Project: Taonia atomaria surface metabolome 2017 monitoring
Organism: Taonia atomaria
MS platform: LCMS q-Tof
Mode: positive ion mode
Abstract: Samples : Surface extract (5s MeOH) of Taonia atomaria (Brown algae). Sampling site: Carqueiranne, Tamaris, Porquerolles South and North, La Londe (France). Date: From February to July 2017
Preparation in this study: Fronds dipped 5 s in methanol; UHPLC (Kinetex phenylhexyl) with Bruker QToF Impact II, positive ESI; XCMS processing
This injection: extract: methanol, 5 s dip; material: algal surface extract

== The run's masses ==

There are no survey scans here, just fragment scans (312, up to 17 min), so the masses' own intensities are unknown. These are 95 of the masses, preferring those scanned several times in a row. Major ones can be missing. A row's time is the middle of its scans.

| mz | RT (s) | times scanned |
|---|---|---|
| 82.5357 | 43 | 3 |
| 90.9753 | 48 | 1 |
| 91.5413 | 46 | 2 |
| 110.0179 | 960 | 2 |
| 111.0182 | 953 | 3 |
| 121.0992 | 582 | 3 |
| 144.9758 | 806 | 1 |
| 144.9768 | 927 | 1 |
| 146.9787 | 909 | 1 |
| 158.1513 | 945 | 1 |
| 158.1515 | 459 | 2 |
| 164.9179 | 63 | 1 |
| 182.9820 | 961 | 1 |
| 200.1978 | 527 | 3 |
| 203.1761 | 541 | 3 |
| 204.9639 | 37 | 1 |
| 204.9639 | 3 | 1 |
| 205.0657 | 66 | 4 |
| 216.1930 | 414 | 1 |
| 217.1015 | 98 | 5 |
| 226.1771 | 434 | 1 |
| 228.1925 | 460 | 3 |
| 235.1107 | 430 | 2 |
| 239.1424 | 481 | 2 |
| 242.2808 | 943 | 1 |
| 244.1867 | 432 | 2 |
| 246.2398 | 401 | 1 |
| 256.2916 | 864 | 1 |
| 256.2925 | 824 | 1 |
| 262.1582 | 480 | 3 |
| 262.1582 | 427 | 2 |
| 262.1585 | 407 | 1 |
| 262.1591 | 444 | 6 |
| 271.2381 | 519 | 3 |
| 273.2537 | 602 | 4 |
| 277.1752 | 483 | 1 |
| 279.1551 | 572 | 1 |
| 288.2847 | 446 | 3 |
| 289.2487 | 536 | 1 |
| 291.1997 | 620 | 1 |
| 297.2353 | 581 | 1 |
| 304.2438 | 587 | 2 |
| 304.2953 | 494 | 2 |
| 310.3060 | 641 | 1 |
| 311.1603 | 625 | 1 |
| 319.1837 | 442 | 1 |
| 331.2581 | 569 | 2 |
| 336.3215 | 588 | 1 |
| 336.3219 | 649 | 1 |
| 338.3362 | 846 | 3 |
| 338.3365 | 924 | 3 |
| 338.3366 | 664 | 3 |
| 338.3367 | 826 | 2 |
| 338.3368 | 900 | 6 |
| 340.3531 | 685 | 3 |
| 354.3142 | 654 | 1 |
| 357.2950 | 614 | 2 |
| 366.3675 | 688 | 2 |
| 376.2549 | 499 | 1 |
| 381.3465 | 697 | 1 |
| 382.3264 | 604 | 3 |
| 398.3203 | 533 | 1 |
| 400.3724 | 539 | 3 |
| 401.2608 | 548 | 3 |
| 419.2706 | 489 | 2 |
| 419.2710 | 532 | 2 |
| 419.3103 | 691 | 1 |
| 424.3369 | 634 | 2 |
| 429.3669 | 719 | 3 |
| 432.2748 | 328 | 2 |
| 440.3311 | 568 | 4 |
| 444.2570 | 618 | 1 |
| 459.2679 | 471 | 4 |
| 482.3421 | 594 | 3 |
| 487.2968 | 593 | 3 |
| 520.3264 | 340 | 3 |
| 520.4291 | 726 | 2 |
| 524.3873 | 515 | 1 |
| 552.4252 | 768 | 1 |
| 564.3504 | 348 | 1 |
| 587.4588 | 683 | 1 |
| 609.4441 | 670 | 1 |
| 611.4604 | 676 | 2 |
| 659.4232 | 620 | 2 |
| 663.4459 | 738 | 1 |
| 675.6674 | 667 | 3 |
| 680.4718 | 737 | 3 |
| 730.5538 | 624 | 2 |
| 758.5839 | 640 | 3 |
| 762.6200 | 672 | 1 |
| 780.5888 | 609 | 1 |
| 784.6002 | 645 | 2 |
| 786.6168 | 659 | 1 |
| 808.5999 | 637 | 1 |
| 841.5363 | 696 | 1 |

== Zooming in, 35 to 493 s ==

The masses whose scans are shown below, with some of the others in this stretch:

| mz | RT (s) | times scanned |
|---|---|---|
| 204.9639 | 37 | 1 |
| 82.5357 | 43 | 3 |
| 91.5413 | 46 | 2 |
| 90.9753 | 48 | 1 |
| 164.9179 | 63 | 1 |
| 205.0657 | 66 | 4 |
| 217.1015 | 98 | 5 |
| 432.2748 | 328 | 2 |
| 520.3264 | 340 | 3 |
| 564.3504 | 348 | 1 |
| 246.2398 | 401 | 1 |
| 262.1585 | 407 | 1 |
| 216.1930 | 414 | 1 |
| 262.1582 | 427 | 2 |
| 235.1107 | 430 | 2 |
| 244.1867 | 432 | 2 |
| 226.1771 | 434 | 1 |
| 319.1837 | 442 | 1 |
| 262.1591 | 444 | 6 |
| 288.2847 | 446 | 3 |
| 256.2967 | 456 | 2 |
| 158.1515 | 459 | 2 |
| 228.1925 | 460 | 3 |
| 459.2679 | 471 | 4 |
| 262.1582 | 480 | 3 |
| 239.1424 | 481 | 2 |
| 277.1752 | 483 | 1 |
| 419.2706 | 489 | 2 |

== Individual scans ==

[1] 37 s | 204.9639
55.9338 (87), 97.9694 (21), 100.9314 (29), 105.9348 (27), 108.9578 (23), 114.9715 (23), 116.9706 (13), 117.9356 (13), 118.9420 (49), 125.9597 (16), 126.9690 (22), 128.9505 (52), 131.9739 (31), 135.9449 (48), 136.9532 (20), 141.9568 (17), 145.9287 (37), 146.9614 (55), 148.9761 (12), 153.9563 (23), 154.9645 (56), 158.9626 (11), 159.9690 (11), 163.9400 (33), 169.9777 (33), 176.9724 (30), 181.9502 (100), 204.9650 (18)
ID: Reads as inorganic or metal-containing ion. (p = 0.80)

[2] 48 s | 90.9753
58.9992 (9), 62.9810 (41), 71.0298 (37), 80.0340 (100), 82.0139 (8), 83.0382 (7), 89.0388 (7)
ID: Losses from the precursor: CO to 62.9810.

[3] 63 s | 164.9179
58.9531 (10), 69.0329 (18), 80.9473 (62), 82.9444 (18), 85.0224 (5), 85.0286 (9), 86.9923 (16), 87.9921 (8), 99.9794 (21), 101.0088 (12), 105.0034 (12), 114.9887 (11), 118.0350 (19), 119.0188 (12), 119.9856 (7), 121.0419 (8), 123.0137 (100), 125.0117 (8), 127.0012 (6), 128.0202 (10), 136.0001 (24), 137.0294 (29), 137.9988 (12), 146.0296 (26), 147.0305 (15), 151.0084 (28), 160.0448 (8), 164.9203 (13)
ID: Unassigned.

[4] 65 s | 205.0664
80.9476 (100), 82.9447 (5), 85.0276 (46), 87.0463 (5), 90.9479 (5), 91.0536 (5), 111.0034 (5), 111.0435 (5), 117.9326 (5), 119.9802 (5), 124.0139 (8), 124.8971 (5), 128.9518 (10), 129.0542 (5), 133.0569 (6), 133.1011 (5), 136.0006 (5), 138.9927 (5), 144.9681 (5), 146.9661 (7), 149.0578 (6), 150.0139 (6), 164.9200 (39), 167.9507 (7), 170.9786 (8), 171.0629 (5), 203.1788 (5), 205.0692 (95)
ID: Ion formula probably C6H14NaO6+. Another ion of the same compound would help confirm this.

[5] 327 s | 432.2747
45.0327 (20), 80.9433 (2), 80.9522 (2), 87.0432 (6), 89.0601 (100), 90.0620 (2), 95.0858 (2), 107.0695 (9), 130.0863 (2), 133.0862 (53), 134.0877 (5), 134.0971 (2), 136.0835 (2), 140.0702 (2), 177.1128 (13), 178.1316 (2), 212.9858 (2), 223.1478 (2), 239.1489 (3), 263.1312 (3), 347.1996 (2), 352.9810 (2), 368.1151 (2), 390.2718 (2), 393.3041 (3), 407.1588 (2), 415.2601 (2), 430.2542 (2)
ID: [M+NH4]+ of C18H38O10, probably Nonaethylene glycol, OCCOCCOCCOCCOCCOCCOCCOCCOCCO. (p = 0.79). Class: Organooxygen compounds.
Chance of each structure for C18H38O10 [M+NH4]+:
- Nonaethylene glycol, OCCOCCOCCOCCOCCOCCOCCOCCOCCO 0.79
- something else 0.21

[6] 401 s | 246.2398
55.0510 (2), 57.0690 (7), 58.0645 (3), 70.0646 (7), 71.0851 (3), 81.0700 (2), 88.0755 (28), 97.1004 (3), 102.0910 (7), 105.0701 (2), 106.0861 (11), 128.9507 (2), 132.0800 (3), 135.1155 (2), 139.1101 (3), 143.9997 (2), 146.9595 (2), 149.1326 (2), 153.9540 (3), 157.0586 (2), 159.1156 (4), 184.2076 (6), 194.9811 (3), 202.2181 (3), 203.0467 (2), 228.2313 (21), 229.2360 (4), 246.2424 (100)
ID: Losses from the precursor: H2O to 228.2313. Ion formula probably C14H32NO2+. (p = 0.82).
Chance of each structure:
- 2-[decyl(2-hydroxyethyl)amino]ethanol, CCCCCCCCCCN(CCO)CCO as [M+H]+ 0.40
- Myristic acid, CCCCCCCCCCCCCC(=O)O as [M+NH4]+ 0.24
- something else 0.36

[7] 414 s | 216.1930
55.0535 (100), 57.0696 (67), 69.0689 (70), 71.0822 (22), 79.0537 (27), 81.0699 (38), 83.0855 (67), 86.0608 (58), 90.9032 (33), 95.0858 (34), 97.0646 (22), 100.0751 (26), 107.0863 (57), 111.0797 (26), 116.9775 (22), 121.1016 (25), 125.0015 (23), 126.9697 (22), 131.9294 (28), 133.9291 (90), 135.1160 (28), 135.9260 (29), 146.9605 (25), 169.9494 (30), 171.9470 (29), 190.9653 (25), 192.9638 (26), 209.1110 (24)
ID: Ion formula probably C12H26NO2+. Some main peaks are unassigned, so the spectrum may be mixed.

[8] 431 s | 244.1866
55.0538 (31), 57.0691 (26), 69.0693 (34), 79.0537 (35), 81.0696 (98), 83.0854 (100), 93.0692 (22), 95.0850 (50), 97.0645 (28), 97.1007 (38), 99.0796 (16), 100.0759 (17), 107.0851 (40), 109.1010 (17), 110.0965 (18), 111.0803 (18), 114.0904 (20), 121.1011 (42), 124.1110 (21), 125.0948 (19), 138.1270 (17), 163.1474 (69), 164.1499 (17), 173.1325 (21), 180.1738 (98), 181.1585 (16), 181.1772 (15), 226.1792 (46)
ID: No annotation.

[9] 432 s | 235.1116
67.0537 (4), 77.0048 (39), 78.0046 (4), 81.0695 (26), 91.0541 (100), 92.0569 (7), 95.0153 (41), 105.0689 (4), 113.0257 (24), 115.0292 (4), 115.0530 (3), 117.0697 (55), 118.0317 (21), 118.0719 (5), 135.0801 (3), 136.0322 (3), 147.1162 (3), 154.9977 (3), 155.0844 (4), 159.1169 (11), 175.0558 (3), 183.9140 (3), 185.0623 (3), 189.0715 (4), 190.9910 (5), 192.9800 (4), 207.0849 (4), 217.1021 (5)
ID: Fragments with one fitting formula: 159.1169 C12H15+, 117.0697 C9H9+, 91.0541 C7H7+, 81.0695 C6H9+. Possible markers: 91.0541 (benzyl or tropylium).

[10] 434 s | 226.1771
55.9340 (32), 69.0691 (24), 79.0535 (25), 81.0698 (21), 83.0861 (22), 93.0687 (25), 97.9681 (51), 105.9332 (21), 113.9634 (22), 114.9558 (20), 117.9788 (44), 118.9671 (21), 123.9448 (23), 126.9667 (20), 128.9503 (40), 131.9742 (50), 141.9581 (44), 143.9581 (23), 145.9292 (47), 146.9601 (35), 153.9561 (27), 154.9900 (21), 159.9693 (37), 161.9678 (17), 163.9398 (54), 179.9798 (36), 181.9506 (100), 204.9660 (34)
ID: Ion formula probably C13H24NO2+. The call may need more than this one scan. Some main peaks are unassigned, so the spectrum may be mixed.

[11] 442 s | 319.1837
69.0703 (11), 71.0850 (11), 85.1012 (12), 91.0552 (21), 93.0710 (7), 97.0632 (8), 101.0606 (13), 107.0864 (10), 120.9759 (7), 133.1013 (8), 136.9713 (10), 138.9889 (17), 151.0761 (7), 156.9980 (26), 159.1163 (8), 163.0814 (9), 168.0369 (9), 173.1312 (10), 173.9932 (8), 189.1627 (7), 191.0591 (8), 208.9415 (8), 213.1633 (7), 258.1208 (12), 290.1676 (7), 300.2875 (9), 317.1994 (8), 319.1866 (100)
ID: Fragments with one fitting formula: 133.1013 C10H13+, 101.0606 C5H9O2+, 85.1012 C6H13+, 71.0850 C5H11+, 69.0703 C5H9+.

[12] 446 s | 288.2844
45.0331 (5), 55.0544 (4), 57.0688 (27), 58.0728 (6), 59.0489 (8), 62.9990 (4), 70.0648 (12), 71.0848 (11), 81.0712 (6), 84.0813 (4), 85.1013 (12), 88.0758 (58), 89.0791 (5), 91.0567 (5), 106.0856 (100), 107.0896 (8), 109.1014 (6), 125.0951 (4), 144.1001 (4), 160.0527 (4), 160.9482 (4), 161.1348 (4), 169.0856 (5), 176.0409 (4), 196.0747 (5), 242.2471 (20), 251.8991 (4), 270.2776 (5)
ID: Fragments with one fitting formula: 88.0758 C4H10NO+, 85.1013 C6H13+, 71.0848 C5H11+, 70.0648 C4H8N+, 59.0489 C3H7O+.

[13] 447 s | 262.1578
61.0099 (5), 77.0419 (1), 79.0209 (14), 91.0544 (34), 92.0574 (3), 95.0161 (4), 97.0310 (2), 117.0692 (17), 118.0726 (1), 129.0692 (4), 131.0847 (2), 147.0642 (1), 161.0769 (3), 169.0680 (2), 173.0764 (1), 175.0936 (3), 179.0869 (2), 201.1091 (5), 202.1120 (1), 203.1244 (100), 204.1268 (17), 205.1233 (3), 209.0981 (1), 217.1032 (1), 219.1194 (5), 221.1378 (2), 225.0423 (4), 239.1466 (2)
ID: Fragments with one fitting formula: 117.0692 C9H9+, 91.0544 C7H7+. Possible markers: 91.0544 (benzyl or tropylium).

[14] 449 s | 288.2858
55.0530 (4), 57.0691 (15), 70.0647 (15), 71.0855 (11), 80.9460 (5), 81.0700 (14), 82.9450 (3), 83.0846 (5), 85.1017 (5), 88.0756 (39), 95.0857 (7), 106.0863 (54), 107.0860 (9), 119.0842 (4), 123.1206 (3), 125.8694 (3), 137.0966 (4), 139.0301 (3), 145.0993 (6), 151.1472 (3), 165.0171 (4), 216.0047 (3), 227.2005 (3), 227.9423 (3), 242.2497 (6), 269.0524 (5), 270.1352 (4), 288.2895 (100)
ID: Ion formula probably C17H38NO2+. This scan alone may not settle the call. (p = 0.85)

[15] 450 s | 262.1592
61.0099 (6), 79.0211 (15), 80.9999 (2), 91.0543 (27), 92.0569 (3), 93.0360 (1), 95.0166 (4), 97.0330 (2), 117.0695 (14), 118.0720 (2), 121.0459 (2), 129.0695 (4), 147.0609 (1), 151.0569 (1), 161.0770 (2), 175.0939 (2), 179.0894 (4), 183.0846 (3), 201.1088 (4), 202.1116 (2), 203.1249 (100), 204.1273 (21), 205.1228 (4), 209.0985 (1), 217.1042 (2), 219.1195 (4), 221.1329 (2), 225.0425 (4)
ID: Fragments with one fitting formula: 117.0695 C9H9+, 91.0543 C7H7+. Possible markers: 91.0543 (benzyl or tropylium).

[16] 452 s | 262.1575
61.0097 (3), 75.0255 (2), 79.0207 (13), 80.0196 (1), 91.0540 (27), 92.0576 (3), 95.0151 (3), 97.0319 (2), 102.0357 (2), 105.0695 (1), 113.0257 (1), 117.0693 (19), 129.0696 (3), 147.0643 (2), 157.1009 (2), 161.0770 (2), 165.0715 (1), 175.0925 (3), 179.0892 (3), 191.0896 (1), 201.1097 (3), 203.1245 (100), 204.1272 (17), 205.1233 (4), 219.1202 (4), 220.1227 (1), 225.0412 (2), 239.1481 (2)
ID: Fragments with one fitting formula: 117.0693 C9H9+, 91.0540 C7H7+. Possible markers: 91.0540 (benzyl or tropylium).

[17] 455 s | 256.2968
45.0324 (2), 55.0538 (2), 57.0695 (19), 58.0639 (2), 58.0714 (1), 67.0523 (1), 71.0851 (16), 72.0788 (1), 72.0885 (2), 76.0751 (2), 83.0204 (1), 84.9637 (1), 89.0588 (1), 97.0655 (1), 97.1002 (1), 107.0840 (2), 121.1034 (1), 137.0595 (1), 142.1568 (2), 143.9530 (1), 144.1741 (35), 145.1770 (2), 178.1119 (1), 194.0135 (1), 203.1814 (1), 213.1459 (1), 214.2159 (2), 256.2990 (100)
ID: Ion formula probably C17H38N+. This scan alone may not settle the call. (p = 0.78)

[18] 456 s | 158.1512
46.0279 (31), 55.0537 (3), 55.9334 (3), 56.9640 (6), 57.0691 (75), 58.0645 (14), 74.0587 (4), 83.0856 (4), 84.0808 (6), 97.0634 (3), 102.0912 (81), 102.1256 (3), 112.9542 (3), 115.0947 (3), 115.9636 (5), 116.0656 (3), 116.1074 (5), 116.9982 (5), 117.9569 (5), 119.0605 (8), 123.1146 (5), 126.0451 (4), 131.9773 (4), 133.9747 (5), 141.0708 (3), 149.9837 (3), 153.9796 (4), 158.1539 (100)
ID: Likely formula C9H19NO ([M+H]+, ion C9H20NO+). (p = 0.84)

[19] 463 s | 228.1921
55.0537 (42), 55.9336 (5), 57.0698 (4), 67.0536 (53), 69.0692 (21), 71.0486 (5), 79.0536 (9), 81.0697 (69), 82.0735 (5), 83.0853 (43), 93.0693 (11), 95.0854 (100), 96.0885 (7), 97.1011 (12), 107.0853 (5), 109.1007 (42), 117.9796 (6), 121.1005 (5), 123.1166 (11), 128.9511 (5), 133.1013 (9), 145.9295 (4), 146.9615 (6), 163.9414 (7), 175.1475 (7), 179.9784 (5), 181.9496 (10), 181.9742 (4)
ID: Unassigned.

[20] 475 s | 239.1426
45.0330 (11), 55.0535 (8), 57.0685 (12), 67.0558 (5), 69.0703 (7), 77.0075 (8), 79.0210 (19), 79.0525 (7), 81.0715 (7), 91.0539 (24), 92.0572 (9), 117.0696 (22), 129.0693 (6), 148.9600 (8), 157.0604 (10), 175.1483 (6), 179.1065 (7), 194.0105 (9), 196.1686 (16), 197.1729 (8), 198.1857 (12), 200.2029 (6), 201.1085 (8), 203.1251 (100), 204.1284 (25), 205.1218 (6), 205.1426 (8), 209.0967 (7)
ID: Fragments with one fitting formula: 117.0696 C9H9+, 91.0539 C7H7+, 69.0703 C5H9+, 55.0535 C4H7+, 45.0330 C2H5O+. Possible markers: 91.0539 (benzyl or tropylium).

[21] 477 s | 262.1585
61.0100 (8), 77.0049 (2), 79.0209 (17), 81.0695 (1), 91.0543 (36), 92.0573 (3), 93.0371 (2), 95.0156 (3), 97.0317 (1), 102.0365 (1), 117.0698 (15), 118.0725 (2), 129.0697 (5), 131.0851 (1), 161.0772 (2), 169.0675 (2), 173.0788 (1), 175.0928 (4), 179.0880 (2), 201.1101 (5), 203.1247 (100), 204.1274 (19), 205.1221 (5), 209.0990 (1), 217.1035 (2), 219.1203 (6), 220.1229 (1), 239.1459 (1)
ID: Fragments with one fitting formula: 117.0698 C9H9+, 91.0543 C7H7+. Possible markers: 91.0543 (benzyl or tropylium).

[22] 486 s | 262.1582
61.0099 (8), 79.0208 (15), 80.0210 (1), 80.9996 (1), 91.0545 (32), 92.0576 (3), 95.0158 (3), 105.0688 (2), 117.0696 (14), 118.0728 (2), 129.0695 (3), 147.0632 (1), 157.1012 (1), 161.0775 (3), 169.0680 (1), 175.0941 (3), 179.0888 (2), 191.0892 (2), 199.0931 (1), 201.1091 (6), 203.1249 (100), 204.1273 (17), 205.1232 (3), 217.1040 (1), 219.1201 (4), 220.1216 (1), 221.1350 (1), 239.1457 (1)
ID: Fragments with one fitting formula: 117.0696 C9H9+, 91.0545 C7H7+. Possible markers: 91.0545 (benzyl or tropylium).

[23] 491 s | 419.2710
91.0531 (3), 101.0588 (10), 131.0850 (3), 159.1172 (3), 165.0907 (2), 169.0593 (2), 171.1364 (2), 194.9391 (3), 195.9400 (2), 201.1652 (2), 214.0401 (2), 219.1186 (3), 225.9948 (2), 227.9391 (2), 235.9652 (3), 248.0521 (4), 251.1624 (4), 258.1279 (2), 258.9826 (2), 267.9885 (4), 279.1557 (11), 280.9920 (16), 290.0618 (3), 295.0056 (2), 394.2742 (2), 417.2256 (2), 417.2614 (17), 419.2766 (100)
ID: Fragments with one fitting formula: 159.1172 C12H15+, 131.0850 C10H11+.

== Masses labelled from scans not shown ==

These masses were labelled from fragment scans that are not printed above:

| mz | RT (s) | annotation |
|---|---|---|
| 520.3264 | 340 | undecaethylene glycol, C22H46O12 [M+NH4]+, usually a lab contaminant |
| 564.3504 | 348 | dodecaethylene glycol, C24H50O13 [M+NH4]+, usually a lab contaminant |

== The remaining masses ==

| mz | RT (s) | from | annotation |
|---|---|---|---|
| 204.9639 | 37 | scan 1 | probably an inorganic or metal-containing ion |
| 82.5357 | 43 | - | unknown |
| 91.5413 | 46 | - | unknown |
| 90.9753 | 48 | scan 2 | unknown |
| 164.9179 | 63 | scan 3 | unknown |
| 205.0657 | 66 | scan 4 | tentatively C6H14NaO6+ |
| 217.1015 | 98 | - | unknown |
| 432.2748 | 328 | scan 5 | likely Nonaethylene glycol, C18H38O10 [M+NH4]+, usually a lab contaminant |
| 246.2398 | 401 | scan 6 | tentatively C14H32NO2+ |
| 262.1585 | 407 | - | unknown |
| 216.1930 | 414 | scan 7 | tentatively C12H26NO2+ (the spectrum may be mixed) |
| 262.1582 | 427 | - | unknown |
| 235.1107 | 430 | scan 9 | unknown |
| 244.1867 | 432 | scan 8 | unknown |
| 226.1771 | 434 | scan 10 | tentatively C13H24NO2+ (the spectrum may be mixed) |
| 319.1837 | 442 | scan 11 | unknown |
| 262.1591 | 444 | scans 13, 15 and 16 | unknown |
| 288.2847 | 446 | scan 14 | tentatively C17H38NO2+ |
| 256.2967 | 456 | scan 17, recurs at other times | tentatively C17H38N+ (perhaps background, or a peak's tail) |
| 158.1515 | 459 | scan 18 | probably C9H19NO [M+H]+ |
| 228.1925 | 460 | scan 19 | unknown |
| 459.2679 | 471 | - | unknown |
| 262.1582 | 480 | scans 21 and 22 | unknown |
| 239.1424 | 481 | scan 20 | unknown |
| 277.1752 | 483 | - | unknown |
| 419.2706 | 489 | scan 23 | unknown |